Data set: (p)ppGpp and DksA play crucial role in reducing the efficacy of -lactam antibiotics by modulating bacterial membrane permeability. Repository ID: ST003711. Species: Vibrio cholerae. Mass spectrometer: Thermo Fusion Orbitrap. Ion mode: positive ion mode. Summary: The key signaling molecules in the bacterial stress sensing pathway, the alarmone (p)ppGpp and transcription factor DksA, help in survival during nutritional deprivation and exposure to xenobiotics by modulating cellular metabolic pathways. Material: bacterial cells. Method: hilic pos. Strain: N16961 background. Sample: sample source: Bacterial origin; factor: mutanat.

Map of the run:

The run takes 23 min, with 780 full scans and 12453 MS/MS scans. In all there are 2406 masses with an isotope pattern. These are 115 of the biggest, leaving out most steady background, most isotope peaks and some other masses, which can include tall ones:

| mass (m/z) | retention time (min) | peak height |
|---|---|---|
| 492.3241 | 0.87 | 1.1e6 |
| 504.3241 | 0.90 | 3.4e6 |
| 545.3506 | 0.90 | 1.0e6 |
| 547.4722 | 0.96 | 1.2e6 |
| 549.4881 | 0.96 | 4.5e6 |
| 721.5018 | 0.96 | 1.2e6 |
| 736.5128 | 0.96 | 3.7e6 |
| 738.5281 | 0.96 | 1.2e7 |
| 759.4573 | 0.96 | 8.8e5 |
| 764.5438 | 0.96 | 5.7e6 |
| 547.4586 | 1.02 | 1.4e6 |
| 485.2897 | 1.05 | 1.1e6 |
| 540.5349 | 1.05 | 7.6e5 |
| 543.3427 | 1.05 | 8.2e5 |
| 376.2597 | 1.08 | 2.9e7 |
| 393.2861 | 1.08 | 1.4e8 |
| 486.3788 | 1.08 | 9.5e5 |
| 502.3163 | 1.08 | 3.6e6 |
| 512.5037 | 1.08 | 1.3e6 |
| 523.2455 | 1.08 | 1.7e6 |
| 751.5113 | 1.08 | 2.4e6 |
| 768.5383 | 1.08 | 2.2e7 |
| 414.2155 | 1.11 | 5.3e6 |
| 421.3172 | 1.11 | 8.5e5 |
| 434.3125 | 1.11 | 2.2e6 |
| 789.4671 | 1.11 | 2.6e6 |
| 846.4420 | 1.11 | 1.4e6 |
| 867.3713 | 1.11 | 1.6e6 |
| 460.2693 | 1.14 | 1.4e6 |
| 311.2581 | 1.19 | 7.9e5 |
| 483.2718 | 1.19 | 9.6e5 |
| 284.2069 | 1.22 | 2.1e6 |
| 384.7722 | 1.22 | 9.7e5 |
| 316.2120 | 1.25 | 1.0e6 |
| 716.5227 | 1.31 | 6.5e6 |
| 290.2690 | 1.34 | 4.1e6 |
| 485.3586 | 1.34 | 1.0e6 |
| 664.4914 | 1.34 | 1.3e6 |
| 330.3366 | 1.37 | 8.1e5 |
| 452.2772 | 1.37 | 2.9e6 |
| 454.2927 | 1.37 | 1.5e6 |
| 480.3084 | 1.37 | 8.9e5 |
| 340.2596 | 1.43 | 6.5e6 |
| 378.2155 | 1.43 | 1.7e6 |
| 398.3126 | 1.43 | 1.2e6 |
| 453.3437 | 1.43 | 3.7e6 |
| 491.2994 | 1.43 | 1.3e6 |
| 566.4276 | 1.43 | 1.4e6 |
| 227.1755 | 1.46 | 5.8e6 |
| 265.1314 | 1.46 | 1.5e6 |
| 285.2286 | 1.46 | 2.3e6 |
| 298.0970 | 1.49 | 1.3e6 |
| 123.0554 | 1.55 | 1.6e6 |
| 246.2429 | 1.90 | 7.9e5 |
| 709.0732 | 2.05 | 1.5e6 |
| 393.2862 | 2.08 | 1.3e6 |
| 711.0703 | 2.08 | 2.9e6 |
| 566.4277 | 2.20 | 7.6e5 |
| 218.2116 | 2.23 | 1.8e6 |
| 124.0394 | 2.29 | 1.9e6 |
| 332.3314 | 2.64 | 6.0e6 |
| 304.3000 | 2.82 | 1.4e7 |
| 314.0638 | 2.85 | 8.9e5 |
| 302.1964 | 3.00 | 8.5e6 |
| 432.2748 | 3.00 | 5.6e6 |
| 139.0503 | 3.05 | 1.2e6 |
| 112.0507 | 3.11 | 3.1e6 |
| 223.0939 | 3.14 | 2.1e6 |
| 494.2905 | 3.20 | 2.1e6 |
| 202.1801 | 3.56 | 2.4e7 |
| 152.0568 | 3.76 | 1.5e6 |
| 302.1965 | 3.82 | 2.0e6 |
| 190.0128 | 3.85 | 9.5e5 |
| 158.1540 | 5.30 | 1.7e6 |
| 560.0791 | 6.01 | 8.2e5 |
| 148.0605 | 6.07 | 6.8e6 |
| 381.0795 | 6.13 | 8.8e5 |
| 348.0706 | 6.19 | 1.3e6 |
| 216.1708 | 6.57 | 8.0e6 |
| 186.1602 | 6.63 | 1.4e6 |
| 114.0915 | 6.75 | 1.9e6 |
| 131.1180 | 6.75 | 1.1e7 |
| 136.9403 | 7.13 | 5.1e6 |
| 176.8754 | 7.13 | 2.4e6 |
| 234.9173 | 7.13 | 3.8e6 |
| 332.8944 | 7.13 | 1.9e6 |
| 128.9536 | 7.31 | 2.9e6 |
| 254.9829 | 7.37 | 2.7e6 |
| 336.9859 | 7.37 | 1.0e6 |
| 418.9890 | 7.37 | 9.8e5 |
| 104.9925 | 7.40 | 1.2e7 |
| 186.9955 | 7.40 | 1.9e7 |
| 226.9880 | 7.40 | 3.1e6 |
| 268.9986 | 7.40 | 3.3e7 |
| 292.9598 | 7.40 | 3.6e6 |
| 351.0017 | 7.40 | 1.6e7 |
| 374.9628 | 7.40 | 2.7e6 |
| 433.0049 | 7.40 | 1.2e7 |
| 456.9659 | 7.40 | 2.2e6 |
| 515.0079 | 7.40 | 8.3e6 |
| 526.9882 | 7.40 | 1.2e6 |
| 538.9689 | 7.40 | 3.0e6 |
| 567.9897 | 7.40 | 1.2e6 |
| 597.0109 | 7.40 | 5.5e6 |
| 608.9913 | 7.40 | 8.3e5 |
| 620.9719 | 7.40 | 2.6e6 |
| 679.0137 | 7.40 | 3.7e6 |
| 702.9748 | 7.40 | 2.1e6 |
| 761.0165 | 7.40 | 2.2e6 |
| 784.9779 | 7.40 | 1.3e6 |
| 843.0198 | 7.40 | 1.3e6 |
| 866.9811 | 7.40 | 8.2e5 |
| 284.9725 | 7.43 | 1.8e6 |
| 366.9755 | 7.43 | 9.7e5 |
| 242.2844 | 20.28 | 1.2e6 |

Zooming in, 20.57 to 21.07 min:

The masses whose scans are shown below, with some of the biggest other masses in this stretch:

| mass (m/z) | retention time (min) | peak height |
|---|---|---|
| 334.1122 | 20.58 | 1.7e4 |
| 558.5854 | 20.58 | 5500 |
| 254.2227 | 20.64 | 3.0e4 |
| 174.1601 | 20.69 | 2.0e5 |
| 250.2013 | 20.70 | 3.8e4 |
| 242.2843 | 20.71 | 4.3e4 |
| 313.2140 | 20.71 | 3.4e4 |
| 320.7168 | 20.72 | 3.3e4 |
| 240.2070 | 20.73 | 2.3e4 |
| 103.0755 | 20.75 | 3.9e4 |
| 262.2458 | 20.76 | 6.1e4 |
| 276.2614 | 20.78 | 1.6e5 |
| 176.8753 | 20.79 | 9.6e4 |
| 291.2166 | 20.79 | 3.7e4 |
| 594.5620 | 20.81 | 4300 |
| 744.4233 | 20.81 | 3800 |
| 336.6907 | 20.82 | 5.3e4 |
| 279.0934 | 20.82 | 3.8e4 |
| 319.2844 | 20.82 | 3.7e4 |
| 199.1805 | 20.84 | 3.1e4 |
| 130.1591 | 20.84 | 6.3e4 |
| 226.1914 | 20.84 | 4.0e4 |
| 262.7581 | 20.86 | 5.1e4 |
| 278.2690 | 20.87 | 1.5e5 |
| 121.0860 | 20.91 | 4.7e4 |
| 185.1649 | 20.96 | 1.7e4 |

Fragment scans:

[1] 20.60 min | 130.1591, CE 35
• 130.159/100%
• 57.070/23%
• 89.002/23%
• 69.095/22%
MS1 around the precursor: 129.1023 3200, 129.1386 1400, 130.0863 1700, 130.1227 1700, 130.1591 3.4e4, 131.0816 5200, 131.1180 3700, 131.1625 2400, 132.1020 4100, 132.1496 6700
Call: Ion formula C8H20N+; adduct and structure open.

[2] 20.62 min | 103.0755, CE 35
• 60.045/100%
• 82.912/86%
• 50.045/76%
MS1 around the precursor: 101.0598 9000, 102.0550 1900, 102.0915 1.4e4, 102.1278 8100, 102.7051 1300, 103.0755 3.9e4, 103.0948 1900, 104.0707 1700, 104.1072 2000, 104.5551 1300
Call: Ion C5H11O2+, likely [M+H]+ of C5H10O2; structure open. Some main peaks are unassigned, so the spectrum may be mixed.

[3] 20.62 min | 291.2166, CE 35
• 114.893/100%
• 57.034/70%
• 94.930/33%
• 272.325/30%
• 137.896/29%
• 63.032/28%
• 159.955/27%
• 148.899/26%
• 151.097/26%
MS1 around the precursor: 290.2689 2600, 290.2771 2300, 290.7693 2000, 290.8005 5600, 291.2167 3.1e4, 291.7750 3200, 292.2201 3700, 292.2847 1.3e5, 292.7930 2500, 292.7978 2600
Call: Ion formula probably C15H31O5+. A better scan would help confirm this. Some main peaks are unassigned, so the spectrum may be mixed.

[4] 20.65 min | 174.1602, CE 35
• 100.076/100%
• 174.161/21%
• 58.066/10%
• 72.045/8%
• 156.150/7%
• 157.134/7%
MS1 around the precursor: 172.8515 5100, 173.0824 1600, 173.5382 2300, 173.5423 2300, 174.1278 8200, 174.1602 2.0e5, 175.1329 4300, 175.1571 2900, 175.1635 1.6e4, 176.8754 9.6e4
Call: Tentatively N-[3-(3-aminopropylamino)propyl]acetamide, CC(=O)NCCCNCCCN (C8H19N3O, [M+H]+). Estimated probability 0.52. Class: Carboxylic acids and derivatives.
Peak assignments:
  174.161 = precursor
  157.134 = C8H17N2O+ (loss of NH3)
  156.150 = C8H18N3+ (loss of H2O)
  100.076 = C5H10NO+ (loss of C3H10N2)
  72.045 = C3H6NO+
  58.066 = C3H8N+
Candidates for C8H19N3O [M+H]+, with the chance of each:
  N-[3-(3-aminopropylamino)propyl]acetamide, CC(=O)NCCCNCCCN 0.52
  other 0.48

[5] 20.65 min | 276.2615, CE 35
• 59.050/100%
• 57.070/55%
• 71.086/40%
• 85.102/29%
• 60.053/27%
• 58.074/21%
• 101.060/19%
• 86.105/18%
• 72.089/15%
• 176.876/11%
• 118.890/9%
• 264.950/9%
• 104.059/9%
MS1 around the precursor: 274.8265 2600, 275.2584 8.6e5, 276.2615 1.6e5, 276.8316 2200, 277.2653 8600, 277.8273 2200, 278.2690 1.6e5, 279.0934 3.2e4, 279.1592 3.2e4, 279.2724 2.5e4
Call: Ion C16H35O3+, likely [M+H]+ of C16H34O3; structure open. What was isolated is the M+1 isotope of that ion. Estimated probability 0.91.

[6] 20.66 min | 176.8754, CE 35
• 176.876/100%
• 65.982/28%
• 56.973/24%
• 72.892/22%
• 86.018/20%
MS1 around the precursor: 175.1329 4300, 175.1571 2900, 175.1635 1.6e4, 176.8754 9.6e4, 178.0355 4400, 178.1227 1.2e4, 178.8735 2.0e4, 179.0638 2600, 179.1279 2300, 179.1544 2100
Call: Likely inorganic or metal-containing ion. Estimated probability 0.65.

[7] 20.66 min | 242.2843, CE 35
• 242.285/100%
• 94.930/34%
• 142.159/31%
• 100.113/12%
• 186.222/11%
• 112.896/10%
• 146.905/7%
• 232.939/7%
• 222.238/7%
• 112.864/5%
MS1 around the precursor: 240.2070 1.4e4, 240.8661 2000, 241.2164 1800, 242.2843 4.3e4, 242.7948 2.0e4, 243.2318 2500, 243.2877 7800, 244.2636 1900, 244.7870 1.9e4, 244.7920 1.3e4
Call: Ion formula C16H36N+; adduct and structure open.

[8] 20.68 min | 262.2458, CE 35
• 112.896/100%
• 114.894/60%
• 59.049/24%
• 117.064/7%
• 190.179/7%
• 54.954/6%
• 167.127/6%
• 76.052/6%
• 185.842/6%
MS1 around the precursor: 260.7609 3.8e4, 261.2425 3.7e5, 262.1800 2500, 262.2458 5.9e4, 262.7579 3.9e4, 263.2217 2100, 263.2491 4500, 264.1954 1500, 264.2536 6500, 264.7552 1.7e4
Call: Ion formula C15H33O3+; adduct and structure open. What was isolated is the M+1 isotope of that ion.

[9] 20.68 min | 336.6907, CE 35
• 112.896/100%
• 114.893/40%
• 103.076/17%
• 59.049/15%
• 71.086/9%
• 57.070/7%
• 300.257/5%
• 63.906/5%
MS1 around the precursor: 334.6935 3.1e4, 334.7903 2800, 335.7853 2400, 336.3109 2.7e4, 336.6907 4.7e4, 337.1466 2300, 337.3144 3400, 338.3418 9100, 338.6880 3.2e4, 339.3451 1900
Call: Likely inorganic or metal-containing ion. Estimated probability 0.80.

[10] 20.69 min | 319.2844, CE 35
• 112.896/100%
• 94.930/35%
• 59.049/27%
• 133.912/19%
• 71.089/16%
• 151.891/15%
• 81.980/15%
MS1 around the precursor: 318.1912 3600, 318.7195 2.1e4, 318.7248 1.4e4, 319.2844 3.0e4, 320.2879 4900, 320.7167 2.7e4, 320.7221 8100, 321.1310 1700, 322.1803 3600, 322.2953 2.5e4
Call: Ion formula probably C18H39O4+. This ion alone may not settle the call. Some main peaks are unassigned, so the spectrum may be mixed. The spectrum may be mixed.

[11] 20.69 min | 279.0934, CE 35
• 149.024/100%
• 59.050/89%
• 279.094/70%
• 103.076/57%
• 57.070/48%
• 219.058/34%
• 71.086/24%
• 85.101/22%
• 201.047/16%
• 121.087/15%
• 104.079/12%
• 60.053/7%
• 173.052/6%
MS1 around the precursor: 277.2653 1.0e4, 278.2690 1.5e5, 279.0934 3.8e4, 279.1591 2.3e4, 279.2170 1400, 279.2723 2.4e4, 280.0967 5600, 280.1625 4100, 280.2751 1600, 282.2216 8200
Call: Ion formula probably C18H16OP+. The spectrum may be mixed.

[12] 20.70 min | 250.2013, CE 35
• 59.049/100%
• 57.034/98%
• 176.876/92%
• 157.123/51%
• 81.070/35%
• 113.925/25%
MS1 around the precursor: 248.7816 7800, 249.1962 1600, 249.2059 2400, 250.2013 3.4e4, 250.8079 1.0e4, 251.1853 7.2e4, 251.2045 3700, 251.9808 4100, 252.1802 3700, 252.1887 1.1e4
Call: Ion formula probably C12H28NO4+. Estimated probability 0.67.
Peak assignments:
  157.123 = C9H17O2+
  81.070 = C6H9+
  59.049 = C3H7O+
  57.034 = C3H5O+
Candidates for C12H24O4 [M+NH4]+, with the chance of each:
  C=CCOCC(C)OCC(C)OCC(C)O 0.31
  2-[2-(2-prop-2-enoxypropoxy)propoxy]propan-1-ol, C=CCOC(C)COC(C)COC(C)CO 0.05
  other 0.64

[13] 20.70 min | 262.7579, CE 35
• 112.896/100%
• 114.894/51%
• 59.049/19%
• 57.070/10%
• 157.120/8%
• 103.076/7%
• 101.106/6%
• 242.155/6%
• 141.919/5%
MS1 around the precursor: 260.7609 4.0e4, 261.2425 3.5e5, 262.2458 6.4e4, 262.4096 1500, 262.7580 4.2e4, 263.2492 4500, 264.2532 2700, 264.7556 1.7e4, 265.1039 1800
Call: Likely inorganic or metal-containing ion. A better scan would help confirm this. Estimated probability 0.78. The spectrum may be mixed.

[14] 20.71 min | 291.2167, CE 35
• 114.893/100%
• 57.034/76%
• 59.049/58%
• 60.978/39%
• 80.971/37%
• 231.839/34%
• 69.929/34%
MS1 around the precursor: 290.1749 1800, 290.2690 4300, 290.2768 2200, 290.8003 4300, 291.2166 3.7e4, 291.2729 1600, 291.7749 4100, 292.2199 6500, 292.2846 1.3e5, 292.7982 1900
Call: Ion formula probably C15H31O5+. Some main peaks are unassigned, so the spectrum may be mixed.

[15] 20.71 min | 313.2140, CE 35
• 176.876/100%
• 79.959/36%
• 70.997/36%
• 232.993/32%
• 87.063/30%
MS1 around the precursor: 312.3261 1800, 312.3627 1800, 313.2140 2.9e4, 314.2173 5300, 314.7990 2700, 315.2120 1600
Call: Ion formula C16H34KO3+; adduct and structure open. This ion alone may not settle the call. Some main peaks are unassigned, so the spectrum may be mixed.

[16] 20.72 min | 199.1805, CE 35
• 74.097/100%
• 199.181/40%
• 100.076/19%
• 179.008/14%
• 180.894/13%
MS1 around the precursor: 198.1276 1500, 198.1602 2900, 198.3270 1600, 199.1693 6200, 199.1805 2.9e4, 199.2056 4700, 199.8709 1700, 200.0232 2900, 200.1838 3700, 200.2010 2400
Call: Ion C11H23N2O+, likely [M+H]+ of C11H22N2O; structure open. Estimated probability 0.84. Class: Organic carbonic acids and derivatives.
Peak assignments:
  199.181 = precursor
  100.076 = C5H10NO+ (loss of C6H13N)
  74.097 = C4H12N+
Candidates for C11H22N2O [M+H]+, with the chance of each:
  3-cyclohexyl-1,1-diethylurea, CCN(CC)C(=O)NC1CCCCC1 0.40
  other 0.60

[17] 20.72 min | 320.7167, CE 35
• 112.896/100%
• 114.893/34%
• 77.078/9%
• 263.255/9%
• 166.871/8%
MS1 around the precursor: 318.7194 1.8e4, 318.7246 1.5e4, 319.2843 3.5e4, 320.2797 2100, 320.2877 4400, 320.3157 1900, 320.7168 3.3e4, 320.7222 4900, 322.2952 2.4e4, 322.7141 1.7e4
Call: Likely inorganic or metal-containing ion. Estimated probability 0.65.

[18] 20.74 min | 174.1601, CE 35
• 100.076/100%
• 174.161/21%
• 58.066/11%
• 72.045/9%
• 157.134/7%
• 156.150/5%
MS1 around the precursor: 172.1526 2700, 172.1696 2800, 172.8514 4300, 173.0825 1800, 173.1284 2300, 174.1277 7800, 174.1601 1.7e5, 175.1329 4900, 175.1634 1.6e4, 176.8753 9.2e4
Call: Tentatively N-[3-(3-aminopropylamino)propyl]acetamide, CC(=O)NCCCNCCCN (C8H19N3O, [M+H]+). Estimated probability 0.52.
Peak assignments:
  174.161 = precursor
  157.134 = C8H17N2O+ (loss of NH3)
  156.150 = C8H18N3+ (loss of H2O)
  100.076 = C5H10NO+ (loss of C3H10N2)
  72.045 = C3H6NO+
  58.066 = C3H8N+
Candidates for C8H19N3O [M+H]+, with the chance of each:
  N-[3-(3-aminopropylamino)propyl]acetamide, CC(=O)NCCCNCCCN 0.52
  other 0.48

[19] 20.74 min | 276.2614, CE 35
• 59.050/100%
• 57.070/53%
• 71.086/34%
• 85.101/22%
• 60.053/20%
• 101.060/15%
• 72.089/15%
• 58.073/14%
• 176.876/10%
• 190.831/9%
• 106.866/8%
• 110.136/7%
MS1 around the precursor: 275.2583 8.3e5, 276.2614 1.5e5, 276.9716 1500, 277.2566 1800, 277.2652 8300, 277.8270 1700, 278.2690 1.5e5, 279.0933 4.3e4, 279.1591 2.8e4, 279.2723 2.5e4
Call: Ion C16H35O3+, likely [M+H]+ of C16H34O3; structure open. What was isolated is the M+1 isotope of that ion. Estimated probability 0.90.

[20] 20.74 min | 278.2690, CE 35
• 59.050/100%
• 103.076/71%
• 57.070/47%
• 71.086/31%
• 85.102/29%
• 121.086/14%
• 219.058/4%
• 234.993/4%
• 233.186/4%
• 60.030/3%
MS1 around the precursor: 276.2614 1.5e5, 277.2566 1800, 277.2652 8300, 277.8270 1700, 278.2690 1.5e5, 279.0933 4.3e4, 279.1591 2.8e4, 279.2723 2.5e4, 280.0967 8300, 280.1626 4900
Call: [M+NH4]+ of C15H32O3; a weak lead is 1-[2-(2-methoxyethoxy)ethoxy]decane, CCCCCCCCCCOCCOCCOC or something close to it. Estimated probability 0.52.
Peak assignments:
  121.086 = C5H13O3+
  103.076 = C5H11O2+
  85.102 = C6H13+
  71.086 = C5H11+
  59.050 = C3H7O+
  57.070 = C4H9+

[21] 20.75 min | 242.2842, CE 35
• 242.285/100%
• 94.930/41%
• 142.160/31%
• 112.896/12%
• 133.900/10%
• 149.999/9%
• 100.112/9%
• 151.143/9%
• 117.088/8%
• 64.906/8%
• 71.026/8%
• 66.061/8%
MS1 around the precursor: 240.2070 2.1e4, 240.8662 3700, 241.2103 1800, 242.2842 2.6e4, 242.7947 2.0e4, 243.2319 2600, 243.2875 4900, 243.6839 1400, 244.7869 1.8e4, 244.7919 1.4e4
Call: Ion formula C16H36N+; adduct and structure open. A better scan would help confirm this.

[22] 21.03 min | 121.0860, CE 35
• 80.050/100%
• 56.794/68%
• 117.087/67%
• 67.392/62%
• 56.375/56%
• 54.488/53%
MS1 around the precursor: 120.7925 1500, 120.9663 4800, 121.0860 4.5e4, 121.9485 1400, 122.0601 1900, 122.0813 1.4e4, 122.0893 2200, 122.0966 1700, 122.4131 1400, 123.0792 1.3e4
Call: Ion formula C5H13O3+; adduct and structure open. A better scan would help confirm this. Some main peaks are unassigned, so the spectrum may be mixed.

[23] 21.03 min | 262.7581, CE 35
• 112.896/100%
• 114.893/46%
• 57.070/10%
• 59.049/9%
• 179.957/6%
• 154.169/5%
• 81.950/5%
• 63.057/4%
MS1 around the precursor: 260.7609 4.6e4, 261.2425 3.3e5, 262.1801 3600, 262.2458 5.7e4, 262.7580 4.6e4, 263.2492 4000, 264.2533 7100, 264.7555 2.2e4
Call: Likely inorganic or metal-containing ion. A better scan would help confirm this. Estimated probability 0.78. The spectrum may be mixed.

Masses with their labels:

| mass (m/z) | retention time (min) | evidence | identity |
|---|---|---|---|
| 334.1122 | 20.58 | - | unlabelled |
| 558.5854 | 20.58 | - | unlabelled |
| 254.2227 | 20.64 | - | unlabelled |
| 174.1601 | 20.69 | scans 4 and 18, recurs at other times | tentatively N-[3-(3-aminopropylamino)propyl]acetamide, C8H19N3O [M+H]+ (perhaps background, or a peak's tail) |
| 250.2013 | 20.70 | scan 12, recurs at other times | tentatively C12H28NO4+ (perhaps background, or a peak's tail) |
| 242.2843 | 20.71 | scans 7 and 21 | probably C16H36N+ |
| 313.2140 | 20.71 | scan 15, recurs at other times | probably C16H34KO3+ (the spectrum may be mixed) (perhaps background, or a peak's tail) |
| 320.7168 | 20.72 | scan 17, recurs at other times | probably an inorganic or metal-containing ion (perhaps background, or a peak's tail) |
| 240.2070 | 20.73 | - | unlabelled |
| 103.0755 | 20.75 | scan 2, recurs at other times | probably C5H10O2 [M+H]+ (the spectrum may be mixed) (perhaps background, or a peak's tail) |
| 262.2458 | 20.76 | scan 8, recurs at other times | perhaps an isotope peak of C15H33O3+ (perhaps background, or a peak's tail) |
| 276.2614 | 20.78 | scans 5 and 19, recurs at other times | perhaps an isotope peak of C16H35O3+ (perhaps background, or a peak's tail) |
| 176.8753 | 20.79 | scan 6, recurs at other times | probably an inorganic or metal-containing ion (perhaps background, or a peak's tail) |
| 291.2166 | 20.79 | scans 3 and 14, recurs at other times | tentatively C15H31O5+ (the spectrum may be mixed) (perhaps background, or a peak's tail) |
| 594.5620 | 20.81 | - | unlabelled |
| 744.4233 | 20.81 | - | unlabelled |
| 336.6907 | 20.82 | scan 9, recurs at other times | probably an inorganic or metal-containing ion (perhaps background, or a peak's tail) |
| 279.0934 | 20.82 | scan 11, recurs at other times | tentatively C18H16OP+ (the spectrum may be mixed) (perhaps background, or a peak's tail) |
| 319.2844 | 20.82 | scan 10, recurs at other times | tentatively C18H39O4+ (the spectrum may be mixed) (perhaps background, or a peak's tail) |
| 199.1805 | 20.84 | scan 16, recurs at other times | probably C11H22N2O [M+H]+ (perhaps background, or a peak's tail) |
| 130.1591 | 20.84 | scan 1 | probably C8H20N+ |
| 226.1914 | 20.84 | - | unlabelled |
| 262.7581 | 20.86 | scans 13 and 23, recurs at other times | probably an inorganic or metal-containing ion (perhaps background, or a peak's tail) |
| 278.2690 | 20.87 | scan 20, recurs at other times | tentatively 1-[2-(2-methoxyethoxy)ethoxy]decane or an isomer, C15H32O3 [M+NH4]+, usually a lab contaminant (perhaps background, or a peak's tail) |
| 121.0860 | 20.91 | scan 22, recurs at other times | probably C5H13O3+ (the spectrum may be mixed) (perhaps background, or a peak's tail) |
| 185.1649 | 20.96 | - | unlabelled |